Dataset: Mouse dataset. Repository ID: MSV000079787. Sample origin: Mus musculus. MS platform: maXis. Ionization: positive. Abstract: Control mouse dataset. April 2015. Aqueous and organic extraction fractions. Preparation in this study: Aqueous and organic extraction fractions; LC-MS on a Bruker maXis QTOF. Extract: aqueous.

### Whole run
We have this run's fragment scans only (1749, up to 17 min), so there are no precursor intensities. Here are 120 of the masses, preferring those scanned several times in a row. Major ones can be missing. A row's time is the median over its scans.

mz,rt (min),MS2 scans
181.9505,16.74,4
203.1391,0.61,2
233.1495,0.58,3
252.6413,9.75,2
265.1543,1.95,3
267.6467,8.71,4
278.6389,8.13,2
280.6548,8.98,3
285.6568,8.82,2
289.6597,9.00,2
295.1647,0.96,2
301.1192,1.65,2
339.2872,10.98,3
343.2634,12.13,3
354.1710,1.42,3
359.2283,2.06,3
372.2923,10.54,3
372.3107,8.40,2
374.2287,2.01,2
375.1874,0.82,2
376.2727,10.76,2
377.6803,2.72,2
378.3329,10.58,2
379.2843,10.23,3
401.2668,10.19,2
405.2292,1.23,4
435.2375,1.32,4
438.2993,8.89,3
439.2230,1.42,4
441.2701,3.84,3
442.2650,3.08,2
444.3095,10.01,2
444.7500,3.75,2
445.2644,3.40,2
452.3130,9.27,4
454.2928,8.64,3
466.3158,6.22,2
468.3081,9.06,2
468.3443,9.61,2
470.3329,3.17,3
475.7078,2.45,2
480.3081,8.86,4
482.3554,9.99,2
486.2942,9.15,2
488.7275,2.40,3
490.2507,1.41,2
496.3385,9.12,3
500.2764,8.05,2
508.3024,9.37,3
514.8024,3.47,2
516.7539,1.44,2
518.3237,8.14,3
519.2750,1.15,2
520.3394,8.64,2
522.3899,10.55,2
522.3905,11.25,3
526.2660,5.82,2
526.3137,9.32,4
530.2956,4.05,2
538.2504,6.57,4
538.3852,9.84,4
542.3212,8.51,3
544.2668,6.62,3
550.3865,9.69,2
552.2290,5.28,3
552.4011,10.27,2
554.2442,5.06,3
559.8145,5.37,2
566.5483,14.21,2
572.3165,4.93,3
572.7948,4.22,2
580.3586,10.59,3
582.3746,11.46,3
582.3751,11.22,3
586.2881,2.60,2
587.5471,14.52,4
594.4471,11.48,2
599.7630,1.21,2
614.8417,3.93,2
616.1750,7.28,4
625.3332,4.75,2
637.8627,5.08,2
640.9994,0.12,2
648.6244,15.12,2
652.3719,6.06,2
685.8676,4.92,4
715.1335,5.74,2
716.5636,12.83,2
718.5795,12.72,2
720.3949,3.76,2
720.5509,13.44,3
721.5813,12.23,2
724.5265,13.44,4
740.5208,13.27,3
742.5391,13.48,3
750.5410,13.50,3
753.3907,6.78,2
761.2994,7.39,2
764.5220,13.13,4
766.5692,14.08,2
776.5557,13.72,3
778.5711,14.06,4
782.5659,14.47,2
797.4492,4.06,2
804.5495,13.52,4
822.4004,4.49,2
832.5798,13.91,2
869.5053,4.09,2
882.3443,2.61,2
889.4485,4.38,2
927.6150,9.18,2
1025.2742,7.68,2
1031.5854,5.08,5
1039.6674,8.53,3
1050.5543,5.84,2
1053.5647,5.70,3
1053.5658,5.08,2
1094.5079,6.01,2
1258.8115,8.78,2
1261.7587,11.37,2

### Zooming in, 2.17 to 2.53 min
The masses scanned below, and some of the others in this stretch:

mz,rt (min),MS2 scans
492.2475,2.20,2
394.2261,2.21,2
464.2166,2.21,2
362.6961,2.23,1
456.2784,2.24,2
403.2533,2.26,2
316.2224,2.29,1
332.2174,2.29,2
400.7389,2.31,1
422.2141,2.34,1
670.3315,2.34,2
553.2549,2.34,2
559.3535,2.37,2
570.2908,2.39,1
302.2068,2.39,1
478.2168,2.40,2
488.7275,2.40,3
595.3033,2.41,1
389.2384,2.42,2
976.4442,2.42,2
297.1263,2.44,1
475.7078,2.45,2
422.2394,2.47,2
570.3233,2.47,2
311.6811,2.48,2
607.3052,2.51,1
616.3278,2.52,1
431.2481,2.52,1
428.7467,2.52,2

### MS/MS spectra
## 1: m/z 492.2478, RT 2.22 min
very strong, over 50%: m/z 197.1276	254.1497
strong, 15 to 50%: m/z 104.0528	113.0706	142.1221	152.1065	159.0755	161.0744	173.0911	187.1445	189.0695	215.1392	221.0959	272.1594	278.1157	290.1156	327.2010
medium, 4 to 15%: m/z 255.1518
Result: Low-mass fragments fit 173.0911 C7H13N2O3+, 159.0755 C6H11N2O3+, 113.0706 C5H9N2O+.

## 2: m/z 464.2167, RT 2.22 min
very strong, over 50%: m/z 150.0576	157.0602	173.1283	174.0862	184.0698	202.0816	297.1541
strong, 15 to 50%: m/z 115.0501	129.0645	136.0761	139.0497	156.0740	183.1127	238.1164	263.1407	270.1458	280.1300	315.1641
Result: Low-mass fragments fit 174.0862 C6H12N3O3+, 157.0602 C6H9N2O3+, 139.0497 C6H7N2O2+, 136.0761 C8H10NO+. Commonly read as 136.0761 (tyrosine immonium), though other structures fit.

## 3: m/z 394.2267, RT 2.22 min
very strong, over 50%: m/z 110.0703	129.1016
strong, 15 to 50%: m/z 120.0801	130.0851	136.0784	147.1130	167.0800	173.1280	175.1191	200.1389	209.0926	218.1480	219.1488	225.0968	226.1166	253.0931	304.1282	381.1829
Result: Low-mass fragments fit 110.0703 C5H8N3+. Commonly read as 110.0703 (histidine immonium), though other structures fit.

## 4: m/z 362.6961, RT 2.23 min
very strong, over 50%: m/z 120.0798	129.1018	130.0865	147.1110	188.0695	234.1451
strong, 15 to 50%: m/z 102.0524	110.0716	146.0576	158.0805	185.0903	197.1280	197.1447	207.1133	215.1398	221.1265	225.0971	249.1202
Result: Low-mass fragments fit 130.0865 C6H12NO2+.

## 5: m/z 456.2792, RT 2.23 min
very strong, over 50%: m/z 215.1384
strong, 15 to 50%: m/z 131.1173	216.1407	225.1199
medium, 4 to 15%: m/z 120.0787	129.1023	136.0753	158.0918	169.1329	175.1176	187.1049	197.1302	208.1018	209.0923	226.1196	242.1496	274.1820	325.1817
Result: Low-mass fragments fit 158.0918 C6H12N3O2+.

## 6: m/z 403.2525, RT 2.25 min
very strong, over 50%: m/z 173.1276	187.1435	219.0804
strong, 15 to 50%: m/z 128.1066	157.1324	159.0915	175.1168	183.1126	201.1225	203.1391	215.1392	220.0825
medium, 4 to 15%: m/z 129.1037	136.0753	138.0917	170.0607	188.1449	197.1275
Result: Ion C18H35N4O6+, likely [M+H]+ of C18H34N4O6; structure open.
Peaks:
- 219.0804 = C16H11O+
- 215.1392 = C10H19N2O3+
- 203.1391 = C9H19N2O3+
- 201.1225 = C9H17N2O3+
- 197.1275 = C10H17N2O2+
- 187.1435 = C9H19N2O2+
- 183.1126 = C9H15N2O2+
- 173.1276 = C8H17N2O2+
- 170.0607 = C11H8NO+
- 159.0915 = C10H11N2+
- 157.1324 = C8H17N2O+
- 138.0917 = C8H12NO+
- 136.0753 = C8H10NO+
- 128.1066 = C7H14NO+

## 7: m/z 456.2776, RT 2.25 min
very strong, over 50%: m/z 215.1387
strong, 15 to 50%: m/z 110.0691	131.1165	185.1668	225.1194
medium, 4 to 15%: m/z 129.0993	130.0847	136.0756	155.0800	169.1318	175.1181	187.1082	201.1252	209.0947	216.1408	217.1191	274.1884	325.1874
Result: Not annotated.

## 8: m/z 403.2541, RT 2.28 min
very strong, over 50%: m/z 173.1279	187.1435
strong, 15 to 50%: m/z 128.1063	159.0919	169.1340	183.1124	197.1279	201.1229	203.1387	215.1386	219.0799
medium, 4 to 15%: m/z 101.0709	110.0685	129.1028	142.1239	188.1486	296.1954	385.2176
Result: Ion C18H35N4O6+, likely [M+H]+ of C18H34N4O6; structure open.
Peaks:
- 385.2176 = C18H31N3O6+•
- 296.1954 = C15H26N3O3+
- 219.0799 = C16H11O+
- 215.1386 = C10H19N2O3+
- 203.1387 = C9H19N2O3+
- 201.1229 = C9H17N2O3+
- 197.1279 = C10H17N2O2+
- 187.1435 = C9H19N2O2+
- 183.1124 = C9H15N2O2+
- 173.1279 = C8H17N2O2+
- 169.1340 = C9H17N2O+
- 159.0919 = C10H11N2+
- 128.1063 = C7H14NO+
- 101.0709 = C4H9N2O+

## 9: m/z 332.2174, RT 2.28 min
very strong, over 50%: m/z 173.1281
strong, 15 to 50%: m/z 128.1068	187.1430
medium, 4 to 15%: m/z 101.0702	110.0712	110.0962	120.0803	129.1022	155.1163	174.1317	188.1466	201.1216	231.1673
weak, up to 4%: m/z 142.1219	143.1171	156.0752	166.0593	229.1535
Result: Ion C15H30N3O5+, likely [M+H]+ of C15H29N3O5; structure open.
Peaks:
- 187.1430 = C9H19N2O2+
- 173.1281 = C8H17N2O2+
- 128.1068 = C7H14NO+
- 110.0962 = C7H12N+
- 110.0712 = C5H8N3+
- 101.0702 = C4H9N2O+
Chance of each structure for C15H29N3O5 [M+H]+:
- 0.19 Thr-Val-Ile, CCC(C)C(NC(=O)C(NC(=O)C(N)C(C)O)C(C)C)C(=O)O
- 0.17 Thr-Val-Leu, CC(C)CC(NC(=O)C(NC(=O)C(N)C(C)O)C(C)C)C(=O)O
- 0.64 none of these

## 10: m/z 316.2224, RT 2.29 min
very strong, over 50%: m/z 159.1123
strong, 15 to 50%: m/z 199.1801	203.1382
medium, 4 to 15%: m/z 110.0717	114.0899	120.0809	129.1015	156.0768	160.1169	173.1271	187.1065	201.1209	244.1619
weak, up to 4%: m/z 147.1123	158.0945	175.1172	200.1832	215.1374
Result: Best ion formula, uncertain: C15H30N3O4+.
Peaks:
- 203.1382 = C9H19N2O3+
- 199.1801 = C11H23N2O+
- 187.1065 = C8H15N2O3+
- 173.1271 = C8H17N2O2+
- 159.1123 = C7H15N2O2+
- 156.0768 = C6H10N3O2+
- 110.0717 = C5H8N3+

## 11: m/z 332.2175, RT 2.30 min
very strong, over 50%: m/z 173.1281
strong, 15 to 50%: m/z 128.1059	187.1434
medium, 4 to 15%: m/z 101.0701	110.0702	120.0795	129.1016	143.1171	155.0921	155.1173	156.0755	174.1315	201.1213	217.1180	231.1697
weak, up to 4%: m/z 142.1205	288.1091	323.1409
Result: Ion C15H30N3O5+, likely [M+H]+ of C15H29N3O5; structure open.
Peaks:
- 231.1697 = C11H23N2O3+
- 217.1180 = C9H17N2O4+
- 187.1434 = C9H19N2O2+
- 173.1281 = C8H17N2O2+
- 156.0755 = C6H10N3O2+
- 155.1173 = C8H15N2O+
- 143.1171 = C7H15N2O+
- 128.1059 = C7H14NO+
- 110.0702 = C5H8N3+
- 101.0701 = C4H9N2O+
Chance of each structure for C15H29N3O5 [M+H]+:
- 0.19 Thr-Val-Ile, CCC(C)C(NC(=O)C(NC(=O)C(N)C(C)O)C(C)C)C(=O)O
- 0.17 Thr-Val-Leu, CC(C)CC(NC(=O)C(NC(=O)C(N)C(C)O)C(C)C)C(=O)O
- 0.64 none of these

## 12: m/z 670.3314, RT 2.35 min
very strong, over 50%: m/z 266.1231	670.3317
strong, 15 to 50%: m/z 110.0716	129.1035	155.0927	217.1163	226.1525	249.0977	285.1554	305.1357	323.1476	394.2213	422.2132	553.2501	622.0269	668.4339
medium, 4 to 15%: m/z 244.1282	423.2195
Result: Unknown.

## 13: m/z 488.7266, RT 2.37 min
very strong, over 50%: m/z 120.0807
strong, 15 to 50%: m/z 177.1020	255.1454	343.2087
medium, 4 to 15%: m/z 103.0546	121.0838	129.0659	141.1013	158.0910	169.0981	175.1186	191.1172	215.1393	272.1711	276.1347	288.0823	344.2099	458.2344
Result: Low-mass fragments fit 103.0546 C8H7+.

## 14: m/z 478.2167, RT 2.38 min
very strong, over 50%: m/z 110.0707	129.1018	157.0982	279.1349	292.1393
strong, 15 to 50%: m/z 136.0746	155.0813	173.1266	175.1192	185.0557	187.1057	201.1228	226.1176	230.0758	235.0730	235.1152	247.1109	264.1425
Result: Low-mass fragments fit 110.0707 C5H8N3+. Commonly read as 110.0707 (histidine immonium), though other structures fit.

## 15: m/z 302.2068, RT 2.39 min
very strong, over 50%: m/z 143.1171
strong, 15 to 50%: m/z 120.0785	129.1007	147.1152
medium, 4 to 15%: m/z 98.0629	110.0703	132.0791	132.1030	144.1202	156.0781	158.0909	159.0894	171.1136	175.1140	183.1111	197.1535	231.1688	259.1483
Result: Ion C14H28N3O4+, likely [M+H]+ of C14H27N3O4; structure open. This scan alone may not settle the call.
Peaks:
- 231.1688 = C11H23N2O3+ (C3H5NO lost)
- 197.1535 = C12H21O2+
- 143.1171 = C7H15N2O+
- 110.0703 = C5H8N3+
Chance of each structure for C14H27N3O4 [M+H]+:
- 0.09 Ala-Ile-Val, CCC(C)C(NC(=O)C(C)N)C(=O)NC(C(=O)O)C(C)C
- 0.08 Ala-Leu-Val, CC(C)CC(NC(=O)C(C)N)C(=O)NC(C(=O)O)C(C)C
- 0.83 none of these

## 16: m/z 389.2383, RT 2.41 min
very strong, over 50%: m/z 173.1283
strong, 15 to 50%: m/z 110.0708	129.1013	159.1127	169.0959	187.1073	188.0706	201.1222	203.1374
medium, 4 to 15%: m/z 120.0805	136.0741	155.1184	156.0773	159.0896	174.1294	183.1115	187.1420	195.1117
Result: Best ion formula, uncertain: C17H33N4O6+. The call may need more than this one scan.
Peaks:
- 203.1374 = C9H19N2O3+
- 201.1222 = C9H17N2O3+
- 195.1117 = C10H15N2O2+
- 188.0706 = C11H10NO2+
- 187.1073 = C8H15N2O3+
- 183.1115 = C9H15N2O2+
- 173.1283 = C8H17N2O2+
- 169.0959 = C8H13N2O2+
- 159.1127 = C7H15N2O2+
- 156.0773 = C6H10N3O2+
- 155.1184 = C8H15N2O+
- 136.0741 = C6H8N4+•
- 110.0708 = C5H8N3+

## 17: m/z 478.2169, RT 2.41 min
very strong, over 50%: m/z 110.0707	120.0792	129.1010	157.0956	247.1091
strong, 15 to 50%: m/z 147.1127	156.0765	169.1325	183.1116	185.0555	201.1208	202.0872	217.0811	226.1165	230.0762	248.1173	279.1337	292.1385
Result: Low-mass fragments fit 110.0707 C5H8N3+. Commonly read as 110.0707 (histidine immonium), though other structures fit.

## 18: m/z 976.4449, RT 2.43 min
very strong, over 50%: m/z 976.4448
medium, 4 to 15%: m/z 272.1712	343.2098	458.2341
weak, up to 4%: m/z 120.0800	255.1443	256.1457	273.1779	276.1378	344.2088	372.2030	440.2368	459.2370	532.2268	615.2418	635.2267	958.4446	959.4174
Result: Best ion formula, uncertain: C41H62N13O15+.
Peaks:
- 976.4448 = precursor
- 959.4174 = C41H59N12O15+ (NH3 lost)
- 273.1779 = C9H21N8O2+
- 272.1712 = C11H22N5O3+
Chance of each structure for C41H61N13O15 [M+H]+:
- 0.20 CC(N)C(=O)NCC(=O)NC(Cc1ccccc1)C(=O)NC(C)C(=O)NCC(=O)NC(CC(=O)O)C(=O)NC(CC(=O)O)C(=O)NC(C)C(=O)N1CCCC1C(=O)NC(CCCN=C(N)N)C(=O)O
- 0.80 none of these

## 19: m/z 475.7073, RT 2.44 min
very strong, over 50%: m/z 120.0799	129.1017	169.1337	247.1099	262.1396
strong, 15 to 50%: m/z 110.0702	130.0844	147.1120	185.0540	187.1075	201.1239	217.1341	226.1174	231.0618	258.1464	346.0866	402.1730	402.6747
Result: Low-mass fragments fit 169.1337 C9H17N2O+, 147.1120 C6H15N2O2+, 110.0702 C5H8N3+. Commonly read as 110.0702 (histidine immonium), though other structures fit.

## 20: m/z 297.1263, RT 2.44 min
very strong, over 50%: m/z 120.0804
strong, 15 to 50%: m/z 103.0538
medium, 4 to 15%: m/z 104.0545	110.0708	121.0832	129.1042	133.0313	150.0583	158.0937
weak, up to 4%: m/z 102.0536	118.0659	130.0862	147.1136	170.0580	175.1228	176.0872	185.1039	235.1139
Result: Likely H-Phe-Met-OH, CSCCC(NC(=O)C(N)Cc1ccccc1)C(=O)O or a close isomer (C14H20N2O3S, [M+H]+).
Peaks:
- 150.0583 = C5H12NO2S+
- 133.0313 = C5H9O2S+
- 103.0538 = C8H7+

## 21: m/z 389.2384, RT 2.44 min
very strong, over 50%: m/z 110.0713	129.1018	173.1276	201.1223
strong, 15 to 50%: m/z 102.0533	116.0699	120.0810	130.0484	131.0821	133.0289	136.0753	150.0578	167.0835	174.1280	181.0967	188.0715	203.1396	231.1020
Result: Low-mass fragments fit 174.1280 C12H16N+, 116.0699 C5H10NO2+.

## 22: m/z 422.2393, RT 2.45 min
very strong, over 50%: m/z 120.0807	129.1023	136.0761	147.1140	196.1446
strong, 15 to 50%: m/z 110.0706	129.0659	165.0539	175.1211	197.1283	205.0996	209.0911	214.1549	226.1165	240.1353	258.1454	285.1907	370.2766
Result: Low-mass fragments fit 136.0761 C8H10NO+, 110.0706 C5H8N3+. Commonly read as 136.0761 (tyrosine immonium), 110.0706 (histidine immonium), though other structures fit.

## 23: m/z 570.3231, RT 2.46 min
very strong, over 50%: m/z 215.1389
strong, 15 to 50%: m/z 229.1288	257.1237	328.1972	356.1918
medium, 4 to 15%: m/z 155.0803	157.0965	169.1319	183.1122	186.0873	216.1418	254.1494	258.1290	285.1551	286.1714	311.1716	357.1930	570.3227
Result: Ion C25H44N7O8+, likely [M+H]+ of C25H43N7O8; structure open.
Peaks:
- 570.3227 = precursor
- 356.1918 = C15H26N5O5+
- 311.1716 = C14H23N4O4+
- 286.1714 = C8H24N5O6+
- 254.1494 = C12H20N3O3+
- 229.1288 = C9H17N4O3+
- 215.1389 = C10H19N2O3+
- 186.0873 = C7H12N3O3+
- 183.1122 = C9H15N2O2+
- 157.0965 = C7H13N2O2+
- 155.0803 = C7H11N2O2+
Chance of each structure for C25H43N7O8 [M+H]+:
- 0.07 CC(N)C(=O)NCC(=O)NCC(=O)NC(C)C(=O)NC(C(=O)N1CCCC1C(=O)NC(C(=O)O)C(C)C)C(C)C (in silico)
- 0.03 CC(NC(=O)CN)C(=O)NCC(=O)NC(C)C(=O)NC(C(=O)N1CCCC1C(=O)NC(C(=O)O)C(C)C)C(C)C (in silico)
- 0.90 none of these

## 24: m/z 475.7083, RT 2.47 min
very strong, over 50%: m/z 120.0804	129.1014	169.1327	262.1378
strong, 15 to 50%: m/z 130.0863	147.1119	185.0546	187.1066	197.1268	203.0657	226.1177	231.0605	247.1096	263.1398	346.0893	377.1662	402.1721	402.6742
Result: Low-mass fragments fit 147.1119 C6H15N2O2+, 130.0863 C6H12NO2+.

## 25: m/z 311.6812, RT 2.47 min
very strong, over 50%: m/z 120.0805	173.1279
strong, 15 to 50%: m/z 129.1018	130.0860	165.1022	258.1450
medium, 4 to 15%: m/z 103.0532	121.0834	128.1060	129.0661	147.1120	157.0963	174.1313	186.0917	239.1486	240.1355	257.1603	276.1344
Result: Low-mass fragments fit 103.0532 C8H7+.

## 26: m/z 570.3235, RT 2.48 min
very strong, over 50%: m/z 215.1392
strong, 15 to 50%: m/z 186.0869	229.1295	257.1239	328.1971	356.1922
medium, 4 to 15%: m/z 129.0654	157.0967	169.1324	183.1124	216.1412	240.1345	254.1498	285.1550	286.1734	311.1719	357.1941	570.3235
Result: Ion C25H44N7O8+, likely [M+H]+ of C25H43N7O8; structure open.
Peaks:
- 570.3235 = precursor
- 356.1922 = C15H26N5O5+
- 254.1498 = C12H20N3O3+
- 240.1345 = C11H18N3O3+
- 229.1295 = C9H17N4O3+
- 215.1392 = C10H19N2O3+
- 186.0869 = C7H12N3O3+
- 183.1124 = C9H15N2O2+
- 169.1324 = C9H17N2O+
- 157.0967 = C7H13N2O2+
- 129.0654 = C5H9N2O2+
Chance of each structure for C25H43N7O8 [M+H]+:
- 0.07 CC(N)C(=O)NCC(=O)NCC(=O)NC(C)C(=O)NC(C(=O)N1CCCC1C(=O)NC(C(=O)O)C(C)C)C(C)C (in silico)
- 0.03 CC(NC(=O)CN)C(=O)NCC(=O)NC(C)C(=O)NC(C(=O)N1CCCC1C(=O)NC(C(=O)O)C(C)C)C(C)C (in silico)
- 0.90 none of these

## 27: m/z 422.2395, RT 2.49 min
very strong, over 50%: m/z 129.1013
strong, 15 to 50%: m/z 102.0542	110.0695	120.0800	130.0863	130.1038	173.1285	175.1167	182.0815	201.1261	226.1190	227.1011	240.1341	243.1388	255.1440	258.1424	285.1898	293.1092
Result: Low-mass fragments fit 130.0863 C6H12NO2+, 102.0542 C4H8NO2+.

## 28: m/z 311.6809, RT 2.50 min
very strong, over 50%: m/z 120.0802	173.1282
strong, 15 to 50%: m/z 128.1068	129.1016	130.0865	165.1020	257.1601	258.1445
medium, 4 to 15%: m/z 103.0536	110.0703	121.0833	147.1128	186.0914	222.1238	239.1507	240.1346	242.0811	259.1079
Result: Low-mass fragments fit 110.0703 C5H8N3+, 103.0536 C8H7+.

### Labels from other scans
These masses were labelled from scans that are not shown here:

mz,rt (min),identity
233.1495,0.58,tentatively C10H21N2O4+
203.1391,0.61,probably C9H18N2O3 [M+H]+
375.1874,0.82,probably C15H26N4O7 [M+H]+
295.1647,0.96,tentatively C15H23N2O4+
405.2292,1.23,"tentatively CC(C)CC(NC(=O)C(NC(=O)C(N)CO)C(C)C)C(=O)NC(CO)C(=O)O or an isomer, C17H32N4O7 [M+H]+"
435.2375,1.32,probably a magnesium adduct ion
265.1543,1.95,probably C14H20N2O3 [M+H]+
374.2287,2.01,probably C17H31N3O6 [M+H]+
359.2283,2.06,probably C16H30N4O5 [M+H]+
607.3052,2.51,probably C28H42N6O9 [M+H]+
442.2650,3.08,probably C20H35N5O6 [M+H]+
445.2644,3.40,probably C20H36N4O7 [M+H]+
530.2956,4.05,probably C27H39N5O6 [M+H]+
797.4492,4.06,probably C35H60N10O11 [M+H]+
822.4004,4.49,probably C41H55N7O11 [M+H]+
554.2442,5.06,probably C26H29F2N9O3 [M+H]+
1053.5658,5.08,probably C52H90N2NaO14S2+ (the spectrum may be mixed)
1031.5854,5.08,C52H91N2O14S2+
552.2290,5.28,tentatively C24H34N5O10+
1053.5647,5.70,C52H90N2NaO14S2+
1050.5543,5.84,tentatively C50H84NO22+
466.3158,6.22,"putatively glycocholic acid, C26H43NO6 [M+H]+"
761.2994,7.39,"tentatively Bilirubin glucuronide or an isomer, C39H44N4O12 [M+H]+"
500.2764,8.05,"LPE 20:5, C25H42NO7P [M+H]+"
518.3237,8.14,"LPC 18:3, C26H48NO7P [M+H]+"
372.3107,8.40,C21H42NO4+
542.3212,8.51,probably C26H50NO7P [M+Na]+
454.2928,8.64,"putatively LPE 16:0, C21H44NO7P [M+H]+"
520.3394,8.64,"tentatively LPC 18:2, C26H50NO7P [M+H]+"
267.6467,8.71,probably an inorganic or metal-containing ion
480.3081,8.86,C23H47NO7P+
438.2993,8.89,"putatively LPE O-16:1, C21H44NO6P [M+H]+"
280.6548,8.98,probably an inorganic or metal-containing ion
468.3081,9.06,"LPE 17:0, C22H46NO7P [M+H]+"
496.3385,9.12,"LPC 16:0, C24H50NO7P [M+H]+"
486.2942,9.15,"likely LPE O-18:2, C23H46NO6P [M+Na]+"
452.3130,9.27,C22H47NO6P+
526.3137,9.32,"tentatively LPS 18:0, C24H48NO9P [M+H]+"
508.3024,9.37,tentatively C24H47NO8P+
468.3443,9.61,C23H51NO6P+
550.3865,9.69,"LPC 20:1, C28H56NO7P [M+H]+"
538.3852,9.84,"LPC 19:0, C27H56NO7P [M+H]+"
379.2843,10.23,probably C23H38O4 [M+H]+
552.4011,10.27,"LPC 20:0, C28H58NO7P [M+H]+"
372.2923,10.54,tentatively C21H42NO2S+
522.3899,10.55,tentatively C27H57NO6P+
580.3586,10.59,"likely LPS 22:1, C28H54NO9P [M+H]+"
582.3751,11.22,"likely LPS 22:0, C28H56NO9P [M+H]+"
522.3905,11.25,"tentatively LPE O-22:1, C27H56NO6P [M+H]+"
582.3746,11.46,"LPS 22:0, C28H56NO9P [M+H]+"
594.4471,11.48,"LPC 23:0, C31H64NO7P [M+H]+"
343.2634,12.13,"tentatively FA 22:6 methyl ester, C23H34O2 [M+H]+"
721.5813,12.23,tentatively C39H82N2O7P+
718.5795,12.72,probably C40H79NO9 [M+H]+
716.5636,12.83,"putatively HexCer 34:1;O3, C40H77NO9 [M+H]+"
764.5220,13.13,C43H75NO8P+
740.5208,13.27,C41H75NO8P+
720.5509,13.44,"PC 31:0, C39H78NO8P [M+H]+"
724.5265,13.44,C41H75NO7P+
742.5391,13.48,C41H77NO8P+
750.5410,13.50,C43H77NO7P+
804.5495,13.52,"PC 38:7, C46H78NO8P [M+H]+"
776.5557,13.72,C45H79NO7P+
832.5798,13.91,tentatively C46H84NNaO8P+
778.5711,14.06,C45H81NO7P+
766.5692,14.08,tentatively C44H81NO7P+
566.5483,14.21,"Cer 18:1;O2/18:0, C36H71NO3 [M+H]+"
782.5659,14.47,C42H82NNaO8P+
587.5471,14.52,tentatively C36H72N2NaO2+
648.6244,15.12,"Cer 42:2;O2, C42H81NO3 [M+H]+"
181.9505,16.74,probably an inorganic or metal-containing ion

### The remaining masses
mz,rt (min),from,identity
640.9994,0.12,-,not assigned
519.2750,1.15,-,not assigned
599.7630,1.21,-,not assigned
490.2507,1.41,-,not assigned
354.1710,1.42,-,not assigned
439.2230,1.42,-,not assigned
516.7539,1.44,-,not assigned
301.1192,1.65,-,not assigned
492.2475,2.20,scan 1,not assigned
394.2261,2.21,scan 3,not assigned
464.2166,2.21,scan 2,not assigned
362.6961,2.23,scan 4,not assigned
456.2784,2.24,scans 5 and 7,not assigned
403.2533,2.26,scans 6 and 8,probably C18H34N4O6 [M+H]+
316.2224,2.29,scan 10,tentatively C15H30N3O4+
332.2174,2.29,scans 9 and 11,probably C15H29N3O5 [M+H]+
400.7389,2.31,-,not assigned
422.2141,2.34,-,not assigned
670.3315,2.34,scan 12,not assigned
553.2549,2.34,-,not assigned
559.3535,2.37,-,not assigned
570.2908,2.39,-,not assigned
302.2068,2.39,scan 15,probably C14H27N3O4 [M+H]+
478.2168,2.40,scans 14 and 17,not assigned
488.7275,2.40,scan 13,not assigned
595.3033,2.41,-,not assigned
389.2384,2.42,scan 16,tentatively C17H33N4O6+
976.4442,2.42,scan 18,tentatively C41H62N13O15+
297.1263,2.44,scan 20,"likely H-Phe-Met-OH or an isomer, C14H20N2O3S [M+H]+"
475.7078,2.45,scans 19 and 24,not assigned
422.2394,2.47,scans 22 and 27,not assigned
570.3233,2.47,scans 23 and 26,probably C25H43N7O8 [M+H]+
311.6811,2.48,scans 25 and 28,not assigned
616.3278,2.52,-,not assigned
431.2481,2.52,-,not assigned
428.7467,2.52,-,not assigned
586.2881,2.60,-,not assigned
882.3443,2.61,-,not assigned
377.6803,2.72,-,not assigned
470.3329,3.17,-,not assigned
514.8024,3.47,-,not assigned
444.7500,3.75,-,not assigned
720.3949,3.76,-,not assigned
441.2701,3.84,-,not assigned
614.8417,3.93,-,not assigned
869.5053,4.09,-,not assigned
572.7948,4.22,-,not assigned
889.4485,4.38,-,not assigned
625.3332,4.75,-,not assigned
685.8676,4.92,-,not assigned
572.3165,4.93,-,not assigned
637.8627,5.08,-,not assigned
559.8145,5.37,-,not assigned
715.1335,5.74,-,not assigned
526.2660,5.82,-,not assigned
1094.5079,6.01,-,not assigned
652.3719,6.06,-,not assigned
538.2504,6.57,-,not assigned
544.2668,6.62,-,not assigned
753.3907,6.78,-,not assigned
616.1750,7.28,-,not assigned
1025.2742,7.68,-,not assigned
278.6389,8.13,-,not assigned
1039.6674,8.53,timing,probably [2M+H]+ of the molecule that gives 542.3212 (C26H50NO7P)
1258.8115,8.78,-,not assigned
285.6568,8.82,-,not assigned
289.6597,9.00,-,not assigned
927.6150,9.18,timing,probably [2M+H]+ of the molecule that gives 486.2942 (likely LPE O-18:2)
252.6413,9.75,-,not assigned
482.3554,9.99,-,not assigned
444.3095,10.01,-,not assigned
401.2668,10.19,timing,probably [M+Na]+ of the molecule that gives 379.2843 (C23H38O4)
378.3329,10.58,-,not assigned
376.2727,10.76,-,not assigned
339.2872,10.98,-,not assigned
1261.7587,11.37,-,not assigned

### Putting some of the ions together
- At 8.51 min, 2 masses probably come from one molecule, C26H50NO7P: 542.3212 [M+Na]+ and 1039.6674 [2M+H]+.
- At 9.15 min, 2 masses probably come from one molecule, likely LPE O-18:2 (C23H46NO6P): 486.2942 [M+Na]+ and 927.6150 [2M+H]+.
- At 10.23 min, 2 masses probably come from one molecule, C23H38O4: 379.2843 [M+H]+ and 401.2668 [M+Na]+.